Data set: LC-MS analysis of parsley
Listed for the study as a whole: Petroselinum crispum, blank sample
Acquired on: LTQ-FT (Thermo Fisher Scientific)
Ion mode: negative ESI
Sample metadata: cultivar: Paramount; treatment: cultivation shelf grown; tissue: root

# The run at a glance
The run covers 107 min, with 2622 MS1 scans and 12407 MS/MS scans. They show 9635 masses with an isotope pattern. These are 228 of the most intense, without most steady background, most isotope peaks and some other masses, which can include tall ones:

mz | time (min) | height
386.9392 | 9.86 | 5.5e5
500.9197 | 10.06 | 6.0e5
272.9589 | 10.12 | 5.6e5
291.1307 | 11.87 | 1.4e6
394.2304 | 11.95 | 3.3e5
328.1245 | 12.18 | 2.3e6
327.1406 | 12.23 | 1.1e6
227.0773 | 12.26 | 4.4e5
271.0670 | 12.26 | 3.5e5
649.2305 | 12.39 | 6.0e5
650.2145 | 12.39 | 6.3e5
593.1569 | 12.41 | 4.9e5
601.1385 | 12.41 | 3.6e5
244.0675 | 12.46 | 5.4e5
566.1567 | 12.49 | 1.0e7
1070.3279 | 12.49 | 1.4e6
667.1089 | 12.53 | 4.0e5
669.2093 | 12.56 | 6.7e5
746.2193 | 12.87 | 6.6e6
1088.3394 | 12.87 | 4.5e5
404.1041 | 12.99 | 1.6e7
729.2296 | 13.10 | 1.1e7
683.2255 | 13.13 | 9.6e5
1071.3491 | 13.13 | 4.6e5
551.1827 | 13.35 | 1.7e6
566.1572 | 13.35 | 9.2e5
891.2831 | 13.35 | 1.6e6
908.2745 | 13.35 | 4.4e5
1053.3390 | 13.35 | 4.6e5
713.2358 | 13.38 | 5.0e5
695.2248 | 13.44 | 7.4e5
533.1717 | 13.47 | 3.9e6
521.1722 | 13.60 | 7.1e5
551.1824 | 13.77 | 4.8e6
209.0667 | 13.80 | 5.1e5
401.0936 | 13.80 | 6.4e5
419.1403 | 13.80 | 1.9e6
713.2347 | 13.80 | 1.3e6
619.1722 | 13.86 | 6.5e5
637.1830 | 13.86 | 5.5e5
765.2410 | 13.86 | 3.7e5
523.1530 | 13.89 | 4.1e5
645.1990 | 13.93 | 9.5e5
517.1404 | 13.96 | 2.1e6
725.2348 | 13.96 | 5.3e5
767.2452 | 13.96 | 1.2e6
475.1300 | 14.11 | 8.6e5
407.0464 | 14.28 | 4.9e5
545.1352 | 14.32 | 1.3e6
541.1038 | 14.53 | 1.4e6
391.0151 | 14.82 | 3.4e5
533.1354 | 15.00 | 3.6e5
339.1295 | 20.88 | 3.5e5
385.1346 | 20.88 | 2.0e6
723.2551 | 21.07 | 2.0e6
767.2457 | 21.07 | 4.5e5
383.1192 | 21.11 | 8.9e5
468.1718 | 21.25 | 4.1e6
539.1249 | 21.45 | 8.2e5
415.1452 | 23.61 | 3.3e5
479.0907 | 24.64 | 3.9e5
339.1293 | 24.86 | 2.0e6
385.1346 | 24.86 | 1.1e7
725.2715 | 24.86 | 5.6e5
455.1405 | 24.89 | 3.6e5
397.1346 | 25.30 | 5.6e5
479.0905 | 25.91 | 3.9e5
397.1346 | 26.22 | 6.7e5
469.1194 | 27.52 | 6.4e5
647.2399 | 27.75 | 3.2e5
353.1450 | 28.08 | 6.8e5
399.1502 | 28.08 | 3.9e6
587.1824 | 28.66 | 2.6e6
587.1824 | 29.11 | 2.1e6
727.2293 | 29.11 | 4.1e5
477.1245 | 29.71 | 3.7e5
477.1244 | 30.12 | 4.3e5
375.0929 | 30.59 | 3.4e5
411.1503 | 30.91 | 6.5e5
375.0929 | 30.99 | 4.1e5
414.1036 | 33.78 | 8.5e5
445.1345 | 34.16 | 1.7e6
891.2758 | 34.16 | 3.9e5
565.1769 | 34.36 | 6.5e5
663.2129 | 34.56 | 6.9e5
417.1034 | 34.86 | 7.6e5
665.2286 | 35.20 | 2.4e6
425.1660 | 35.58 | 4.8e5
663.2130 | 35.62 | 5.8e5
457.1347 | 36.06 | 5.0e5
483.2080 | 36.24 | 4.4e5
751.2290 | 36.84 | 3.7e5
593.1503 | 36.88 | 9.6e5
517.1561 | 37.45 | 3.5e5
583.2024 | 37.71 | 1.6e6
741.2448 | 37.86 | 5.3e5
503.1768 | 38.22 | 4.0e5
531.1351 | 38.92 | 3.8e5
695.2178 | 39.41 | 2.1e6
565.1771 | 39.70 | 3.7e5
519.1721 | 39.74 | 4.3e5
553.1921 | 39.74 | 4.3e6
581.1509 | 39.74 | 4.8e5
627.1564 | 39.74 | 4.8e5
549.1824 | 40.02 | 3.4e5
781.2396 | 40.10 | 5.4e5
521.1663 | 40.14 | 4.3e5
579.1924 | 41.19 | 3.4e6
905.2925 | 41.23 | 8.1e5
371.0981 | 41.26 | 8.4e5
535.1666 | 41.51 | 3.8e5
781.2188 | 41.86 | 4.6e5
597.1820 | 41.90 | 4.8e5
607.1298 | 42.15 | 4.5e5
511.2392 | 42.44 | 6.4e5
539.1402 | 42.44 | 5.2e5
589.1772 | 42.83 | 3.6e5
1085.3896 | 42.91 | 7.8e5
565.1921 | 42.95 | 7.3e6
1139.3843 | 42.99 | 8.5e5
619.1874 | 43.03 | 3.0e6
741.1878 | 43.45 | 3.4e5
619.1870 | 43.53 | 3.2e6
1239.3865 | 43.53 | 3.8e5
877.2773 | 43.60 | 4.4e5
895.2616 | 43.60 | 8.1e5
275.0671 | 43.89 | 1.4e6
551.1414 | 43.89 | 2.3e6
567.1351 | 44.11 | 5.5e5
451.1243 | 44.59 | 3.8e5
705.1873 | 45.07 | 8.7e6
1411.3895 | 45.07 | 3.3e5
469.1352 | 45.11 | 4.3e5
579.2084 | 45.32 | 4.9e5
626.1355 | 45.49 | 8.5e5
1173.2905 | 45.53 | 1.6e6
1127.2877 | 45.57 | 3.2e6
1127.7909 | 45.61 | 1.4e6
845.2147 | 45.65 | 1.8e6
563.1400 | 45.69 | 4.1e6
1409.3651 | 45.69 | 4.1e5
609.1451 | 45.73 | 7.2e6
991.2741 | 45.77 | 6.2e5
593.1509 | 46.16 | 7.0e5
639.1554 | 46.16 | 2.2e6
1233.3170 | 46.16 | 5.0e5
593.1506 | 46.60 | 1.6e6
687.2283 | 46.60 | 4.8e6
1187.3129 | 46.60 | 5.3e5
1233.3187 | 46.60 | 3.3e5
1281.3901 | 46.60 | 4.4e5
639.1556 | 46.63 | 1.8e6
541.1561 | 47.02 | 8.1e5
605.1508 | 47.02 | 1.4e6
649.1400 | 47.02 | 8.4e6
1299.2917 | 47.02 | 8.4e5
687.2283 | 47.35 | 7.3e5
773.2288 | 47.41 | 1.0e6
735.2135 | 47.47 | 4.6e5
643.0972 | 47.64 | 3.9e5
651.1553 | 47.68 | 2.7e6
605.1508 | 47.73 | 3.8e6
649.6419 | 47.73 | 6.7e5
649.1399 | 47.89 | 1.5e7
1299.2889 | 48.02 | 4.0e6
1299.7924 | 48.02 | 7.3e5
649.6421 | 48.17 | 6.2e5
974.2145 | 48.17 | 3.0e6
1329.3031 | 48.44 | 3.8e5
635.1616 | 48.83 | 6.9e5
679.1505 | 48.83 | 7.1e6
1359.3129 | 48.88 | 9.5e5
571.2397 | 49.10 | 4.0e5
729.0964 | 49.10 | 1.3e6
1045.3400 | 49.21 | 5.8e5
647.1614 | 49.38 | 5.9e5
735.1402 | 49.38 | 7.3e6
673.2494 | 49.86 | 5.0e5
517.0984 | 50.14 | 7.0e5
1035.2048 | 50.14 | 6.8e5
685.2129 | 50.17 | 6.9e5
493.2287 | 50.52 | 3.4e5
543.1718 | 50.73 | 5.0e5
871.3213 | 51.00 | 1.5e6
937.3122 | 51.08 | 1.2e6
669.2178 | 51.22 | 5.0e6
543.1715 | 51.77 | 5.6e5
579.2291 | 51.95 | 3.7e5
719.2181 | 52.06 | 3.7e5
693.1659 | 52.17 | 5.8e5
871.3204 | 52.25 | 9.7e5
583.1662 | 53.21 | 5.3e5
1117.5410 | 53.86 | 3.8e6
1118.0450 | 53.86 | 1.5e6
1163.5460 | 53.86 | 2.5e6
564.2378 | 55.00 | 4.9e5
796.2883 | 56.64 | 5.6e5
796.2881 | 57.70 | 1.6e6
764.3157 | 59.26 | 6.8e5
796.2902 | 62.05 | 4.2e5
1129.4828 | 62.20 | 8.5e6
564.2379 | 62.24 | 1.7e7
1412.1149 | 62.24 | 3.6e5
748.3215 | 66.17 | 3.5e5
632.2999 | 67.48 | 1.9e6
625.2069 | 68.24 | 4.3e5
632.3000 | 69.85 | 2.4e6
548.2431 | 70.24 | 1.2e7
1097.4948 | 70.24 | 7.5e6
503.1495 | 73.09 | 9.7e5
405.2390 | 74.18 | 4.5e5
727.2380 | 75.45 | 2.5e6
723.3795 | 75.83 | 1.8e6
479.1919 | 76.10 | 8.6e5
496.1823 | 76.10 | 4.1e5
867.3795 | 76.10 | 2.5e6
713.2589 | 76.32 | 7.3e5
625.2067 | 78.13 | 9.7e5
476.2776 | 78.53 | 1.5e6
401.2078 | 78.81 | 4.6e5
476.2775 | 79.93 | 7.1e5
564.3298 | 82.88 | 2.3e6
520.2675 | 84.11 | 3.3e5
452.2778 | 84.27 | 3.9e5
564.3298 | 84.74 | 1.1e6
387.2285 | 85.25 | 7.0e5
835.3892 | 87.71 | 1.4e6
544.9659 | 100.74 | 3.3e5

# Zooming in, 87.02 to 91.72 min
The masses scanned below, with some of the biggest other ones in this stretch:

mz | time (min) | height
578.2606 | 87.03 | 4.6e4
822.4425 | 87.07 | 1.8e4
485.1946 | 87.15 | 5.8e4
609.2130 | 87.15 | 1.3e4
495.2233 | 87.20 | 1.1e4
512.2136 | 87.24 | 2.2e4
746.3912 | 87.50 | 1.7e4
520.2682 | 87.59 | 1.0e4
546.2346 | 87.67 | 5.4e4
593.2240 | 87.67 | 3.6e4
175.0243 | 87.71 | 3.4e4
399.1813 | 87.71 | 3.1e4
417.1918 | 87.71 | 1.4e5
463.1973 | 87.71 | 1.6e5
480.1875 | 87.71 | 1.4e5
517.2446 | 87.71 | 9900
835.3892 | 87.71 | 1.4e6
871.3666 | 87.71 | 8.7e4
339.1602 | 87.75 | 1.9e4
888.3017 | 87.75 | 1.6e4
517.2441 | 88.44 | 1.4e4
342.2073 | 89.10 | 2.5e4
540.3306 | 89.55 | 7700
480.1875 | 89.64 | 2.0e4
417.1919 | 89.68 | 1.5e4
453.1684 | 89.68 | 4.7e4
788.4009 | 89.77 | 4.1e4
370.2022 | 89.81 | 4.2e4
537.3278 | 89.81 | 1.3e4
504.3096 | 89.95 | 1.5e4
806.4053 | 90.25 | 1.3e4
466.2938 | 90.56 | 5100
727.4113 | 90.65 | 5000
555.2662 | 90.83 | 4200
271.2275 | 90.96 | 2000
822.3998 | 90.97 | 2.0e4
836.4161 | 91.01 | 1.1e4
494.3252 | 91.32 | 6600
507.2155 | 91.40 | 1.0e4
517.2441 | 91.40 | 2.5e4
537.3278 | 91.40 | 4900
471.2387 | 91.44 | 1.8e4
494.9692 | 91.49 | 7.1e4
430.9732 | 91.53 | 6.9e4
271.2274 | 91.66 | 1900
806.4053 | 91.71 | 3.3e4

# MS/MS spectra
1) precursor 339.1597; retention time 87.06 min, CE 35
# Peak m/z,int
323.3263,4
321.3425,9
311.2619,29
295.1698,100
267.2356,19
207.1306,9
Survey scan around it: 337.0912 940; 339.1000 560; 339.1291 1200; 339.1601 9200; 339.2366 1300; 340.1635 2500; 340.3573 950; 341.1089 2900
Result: Best ion formula, uncertain: C21H23O4-. Confidence 0.55.
Peak formulas, by exact mass:
- 295.1698 = C20H23O2- (CO2 lost)

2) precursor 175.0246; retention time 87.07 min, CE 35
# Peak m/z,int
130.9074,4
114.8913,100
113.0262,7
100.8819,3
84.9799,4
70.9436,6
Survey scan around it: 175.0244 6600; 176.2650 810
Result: Best ion formula, uncertain: C6H7O6-. A better scan would help confirm this. Much of the strong signal is not assigned to this ion.

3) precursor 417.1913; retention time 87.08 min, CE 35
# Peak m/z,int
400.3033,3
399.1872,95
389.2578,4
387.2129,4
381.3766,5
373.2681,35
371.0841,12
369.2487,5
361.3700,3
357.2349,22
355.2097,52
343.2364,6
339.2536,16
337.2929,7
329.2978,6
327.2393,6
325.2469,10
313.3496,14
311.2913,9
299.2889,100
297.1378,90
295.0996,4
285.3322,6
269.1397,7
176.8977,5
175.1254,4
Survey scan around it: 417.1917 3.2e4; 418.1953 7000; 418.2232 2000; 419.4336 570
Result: Best ion formula, uncertain: C23H29O7-. Much of the strong signal is not assigned to this ion.

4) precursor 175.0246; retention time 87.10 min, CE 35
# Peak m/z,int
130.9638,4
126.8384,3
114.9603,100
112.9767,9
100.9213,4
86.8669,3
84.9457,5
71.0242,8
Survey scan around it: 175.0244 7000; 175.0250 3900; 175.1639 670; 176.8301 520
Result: Best ion formula, uncertain: C6H7O6-. A better scan would help confirm this. Much of the strong signal is not assigned to this ion.

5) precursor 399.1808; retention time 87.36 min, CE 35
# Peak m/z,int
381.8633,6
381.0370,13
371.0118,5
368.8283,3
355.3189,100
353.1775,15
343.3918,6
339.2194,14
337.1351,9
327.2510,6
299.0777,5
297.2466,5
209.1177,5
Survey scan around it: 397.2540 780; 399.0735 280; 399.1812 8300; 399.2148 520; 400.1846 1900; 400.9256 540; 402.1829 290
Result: Best ion formula, uncertain: C23H27O6-. Much of the strong signal is not assigned to this ion.

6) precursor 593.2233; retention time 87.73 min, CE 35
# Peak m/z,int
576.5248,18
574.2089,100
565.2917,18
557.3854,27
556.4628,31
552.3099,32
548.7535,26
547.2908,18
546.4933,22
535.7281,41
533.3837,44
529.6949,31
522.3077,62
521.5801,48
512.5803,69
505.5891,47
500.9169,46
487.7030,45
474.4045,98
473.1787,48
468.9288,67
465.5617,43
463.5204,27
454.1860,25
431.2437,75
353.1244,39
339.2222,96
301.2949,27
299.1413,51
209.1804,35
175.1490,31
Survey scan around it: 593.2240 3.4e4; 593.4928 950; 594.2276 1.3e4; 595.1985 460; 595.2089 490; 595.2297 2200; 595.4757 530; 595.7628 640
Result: Best ion formula, uncertain: C29H37O13-. Much of the strong signal is not assigned to this ion.

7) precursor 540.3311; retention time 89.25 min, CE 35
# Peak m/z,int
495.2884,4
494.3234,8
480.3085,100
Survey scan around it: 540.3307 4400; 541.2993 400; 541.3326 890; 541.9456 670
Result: Ion formula C25H51NO9P-; adduct and structure open. Confidence 0.93.
Peak formulas, by exact mass:
- 480.3085 = C23H47NO7P- (C2H4O2 lost)
- 494.3234 = C24H49NO7P- (CH2O2 lost)

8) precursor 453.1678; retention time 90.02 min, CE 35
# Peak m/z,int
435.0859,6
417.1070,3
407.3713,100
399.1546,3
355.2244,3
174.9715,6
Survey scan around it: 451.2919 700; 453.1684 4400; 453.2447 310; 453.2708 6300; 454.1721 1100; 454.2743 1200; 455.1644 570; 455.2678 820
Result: Best ion formula, uncertain: C25H21N6O3-. Much of the strong signal is not assigned to this ion. The spectrum may be mixed.

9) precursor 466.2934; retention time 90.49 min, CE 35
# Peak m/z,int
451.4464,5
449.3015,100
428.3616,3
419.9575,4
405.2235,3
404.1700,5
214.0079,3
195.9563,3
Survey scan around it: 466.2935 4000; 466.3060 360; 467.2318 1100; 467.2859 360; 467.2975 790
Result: Best ion formula, uncertain: C22H45NO7P-. Much of the strong signal is not assigned to this ion.

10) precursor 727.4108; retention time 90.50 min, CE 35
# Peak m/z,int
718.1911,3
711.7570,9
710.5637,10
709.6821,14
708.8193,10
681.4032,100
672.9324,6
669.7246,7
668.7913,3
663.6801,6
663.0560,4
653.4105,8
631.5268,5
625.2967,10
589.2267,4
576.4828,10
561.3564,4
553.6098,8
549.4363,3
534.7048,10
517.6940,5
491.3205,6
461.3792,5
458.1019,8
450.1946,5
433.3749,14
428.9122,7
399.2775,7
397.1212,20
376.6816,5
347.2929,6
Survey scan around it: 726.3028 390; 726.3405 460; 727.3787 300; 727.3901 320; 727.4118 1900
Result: Best ion formula, uncertain: C34H63O16-.

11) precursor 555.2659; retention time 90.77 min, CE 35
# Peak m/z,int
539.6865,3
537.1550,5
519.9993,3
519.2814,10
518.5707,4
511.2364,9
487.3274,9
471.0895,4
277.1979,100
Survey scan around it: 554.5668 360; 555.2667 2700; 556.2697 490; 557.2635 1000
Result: Best ion formula, uncertain: C24H43O14-. A better scan would help confirm this.

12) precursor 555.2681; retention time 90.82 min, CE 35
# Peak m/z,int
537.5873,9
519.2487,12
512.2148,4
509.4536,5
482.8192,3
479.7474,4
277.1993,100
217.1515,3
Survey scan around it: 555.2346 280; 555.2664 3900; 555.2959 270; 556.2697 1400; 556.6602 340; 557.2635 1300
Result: Best ion formula, uncertain: C24H43O14-. A better scan would help confirm this.

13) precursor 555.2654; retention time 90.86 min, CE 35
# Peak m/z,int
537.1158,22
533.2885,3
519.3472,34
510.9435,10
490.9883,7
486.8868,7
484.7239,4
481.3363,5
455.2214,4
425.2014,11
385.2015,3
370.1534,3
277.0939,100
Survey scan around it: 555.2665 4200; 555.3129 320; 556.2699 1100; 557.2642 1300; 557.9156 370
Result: Best ion formula, uncertain: C24H43O14-. Confidence 0.74.
Peak formulas, by exact mass:
- 277.0939 = C11H17O8-
- 425.2014 = C18H33O11-

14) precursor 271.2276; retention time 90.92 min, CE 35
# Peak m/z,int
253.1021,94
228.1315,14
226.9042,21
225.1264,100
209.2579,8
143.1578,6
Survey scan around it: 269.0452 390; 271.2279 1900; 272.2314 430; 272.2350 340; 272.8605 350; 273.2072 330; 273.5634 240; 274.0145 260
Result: Best ion formula, uncertain: C16H31O3-. Much of the strong signal is not assigned to this ion.

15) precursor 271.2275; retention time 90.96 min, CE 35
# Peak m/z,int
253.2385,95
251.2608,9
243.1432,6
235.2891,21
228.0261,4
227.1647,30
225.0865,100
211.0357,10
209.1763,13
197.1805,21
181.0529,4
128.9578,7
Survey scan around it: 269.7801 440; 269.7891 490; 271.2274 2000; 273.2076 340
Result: Best ion formula, uncertain: C16H31O3-. Much of the strong signal is not assigned to this ion.

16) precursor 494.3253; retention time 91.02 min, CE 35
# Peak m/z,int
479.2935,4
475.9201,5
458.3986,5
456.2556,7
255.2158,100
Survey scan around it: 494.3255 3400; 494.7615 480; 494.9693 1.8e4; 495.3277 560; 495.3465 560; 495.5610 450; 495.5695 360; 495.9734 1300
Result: Best ion formula, uncertain: C24H49NO7P-. Much of the strong signal is not assigned to this ion. The spectrum may be mixed.

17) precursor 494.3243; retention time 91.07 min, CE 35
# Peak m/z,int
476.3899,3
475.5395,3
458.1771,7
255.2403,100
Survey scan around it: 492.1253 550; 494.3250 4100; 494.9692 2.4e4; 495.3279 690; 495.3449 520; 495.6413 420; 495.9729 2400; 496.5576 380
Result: Best ion formula, uncertain: C24H49NO7P-. Much of the strong signal is not assigned to this ion. The spectrum may be mixed.

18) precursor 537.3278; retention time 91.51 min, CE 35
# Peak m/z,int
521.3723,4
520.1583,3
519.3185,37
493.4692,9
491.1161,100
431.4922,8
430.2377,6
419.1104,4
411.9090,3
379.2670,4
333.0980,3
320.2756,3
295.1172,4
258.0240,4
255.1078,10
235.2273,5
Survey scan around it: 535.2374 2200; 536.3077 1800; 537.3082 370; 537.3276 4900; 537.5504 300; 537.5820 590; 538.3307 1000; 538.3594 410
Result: Best ion formula, uncertain: C26H49O11-. Much of the strong signal is not assigned to this ion.

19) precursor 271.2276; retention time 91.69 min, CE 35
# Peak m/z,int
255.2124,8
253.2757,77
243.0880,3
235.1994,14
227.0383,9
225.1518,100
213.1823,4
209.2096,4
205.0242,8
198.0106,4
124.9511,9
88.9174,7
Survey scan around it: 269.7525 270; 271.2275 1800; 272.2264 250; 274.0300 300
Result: Best ion formula, uncertain: C16H31O3-. Much of the strong signal is not assigned to this ion.

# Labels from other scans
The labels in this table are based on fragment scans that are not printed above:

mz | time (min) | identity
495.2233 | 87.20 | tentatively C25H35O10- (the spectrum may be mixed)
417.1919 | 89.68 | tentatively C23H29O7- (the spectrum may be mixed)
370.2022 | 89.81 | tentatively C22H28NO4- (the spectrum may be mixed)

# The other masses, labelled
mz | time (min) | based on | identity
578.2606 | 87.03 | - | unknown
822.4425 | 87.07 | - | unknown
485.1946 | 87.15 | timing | probably [M+Cl]- of the molecule that gives 495.2233 (tentatively C24H34O8)
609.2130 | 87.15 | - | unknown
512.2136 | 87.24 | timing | probably [M+NO3]- of the molecule that gives 495.2233 (tentatively C24H34O8)
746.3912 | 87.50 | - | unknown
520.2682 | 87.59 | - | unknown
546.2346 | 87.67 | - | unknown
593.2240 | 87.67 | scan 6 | tentatively C29H37O13- (the spectrum may be mixed)
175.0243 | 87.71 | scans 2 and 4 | tentatively C6H7O6- (the spectrum may be mixed)
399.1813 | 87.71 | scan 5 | tentatively C23H27O6- (the spectrum may be mixed)
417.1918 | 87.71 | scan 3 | tentatively C23H29O7- (the spectrum may be mixed), which with 463.1973 and 480.1875 fits [M-H]- of C23H30O7
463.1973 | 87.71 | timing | probably [M+HCOO]- of the molecule that gives 417.1918 (tentatively C23H30O7)
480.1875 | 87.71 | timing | probably [M+NO3]- of the molecule that gives 417.1918 (tentatively C23H30O7)
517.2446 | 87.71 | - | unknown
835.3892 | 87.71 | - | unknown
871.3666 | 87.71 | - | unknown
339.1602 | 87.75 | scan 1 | tentatively C21H23O4-
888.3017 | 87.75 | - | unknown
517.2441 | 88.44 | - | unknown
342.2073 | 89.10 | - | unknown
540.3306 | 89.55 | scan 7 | C25H51NO9P-
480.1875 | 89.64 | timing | probably [M+NO3]- of the molecule that gives 417.1919 (tentatively C23H30O7)
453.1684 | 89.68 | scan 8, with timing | tentatively C25H21N6O3- (the spectrum may be mixed), though it may just be [M+Cl]- of the molecule that gives 417.1919 (tentatively C23H30O7)
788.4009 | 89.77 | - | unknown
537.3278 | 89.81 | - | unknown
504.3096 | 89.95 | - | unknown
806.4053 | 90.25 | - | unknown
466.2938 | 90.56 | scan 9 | tentatively C22H45NO7P- (the spectrum may be mixed)
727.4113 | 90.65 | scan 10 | tentatively C34H63O16-
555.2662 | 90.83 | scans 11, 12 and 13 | tentatively C24H43O14-
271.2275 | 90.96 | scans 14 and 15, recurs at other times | tentatively C16H31O3- (the spectrum may be mixed) (perhaps background, or a peak's tail)
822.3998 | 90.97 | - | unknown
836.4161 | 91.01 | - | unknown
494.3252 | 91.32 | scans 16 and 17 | tentatively C24H49NO7P- (the spectrum may be mixed)
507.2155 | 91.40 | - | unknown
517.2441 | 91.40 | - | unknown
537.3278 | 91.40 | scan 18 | tentatively C26H49O11- (the spectrum may be mixed)
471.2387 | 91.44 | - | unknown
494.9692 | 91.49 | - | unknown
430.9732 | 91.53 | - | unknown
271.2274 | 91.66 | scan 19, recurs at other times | tentatively C16H31O3- (the spectrum may be mixed) (perhaps background, or a peak's tail)
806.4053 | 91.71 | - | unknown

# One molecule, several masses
- At 87.20 min, 3 masses probably come from one molecule, C24H34O8: 495.2233 [M+HCOO]-, 485.1946 [M+Cl]- and 512.2136 [M+NO3]-.
- At 87.71 min, 3 masses probably come from one molecule, C23H30O7: 417.1918 [M-H]-, 463.1973 [M+HCOO]- and 480.1875 [M+NO3]-.
- At 89.68 min, 2 masses probably come from one molecule, C23H30O7: 417.1919 [M-H]- and 480.1875 [M+NO3]-.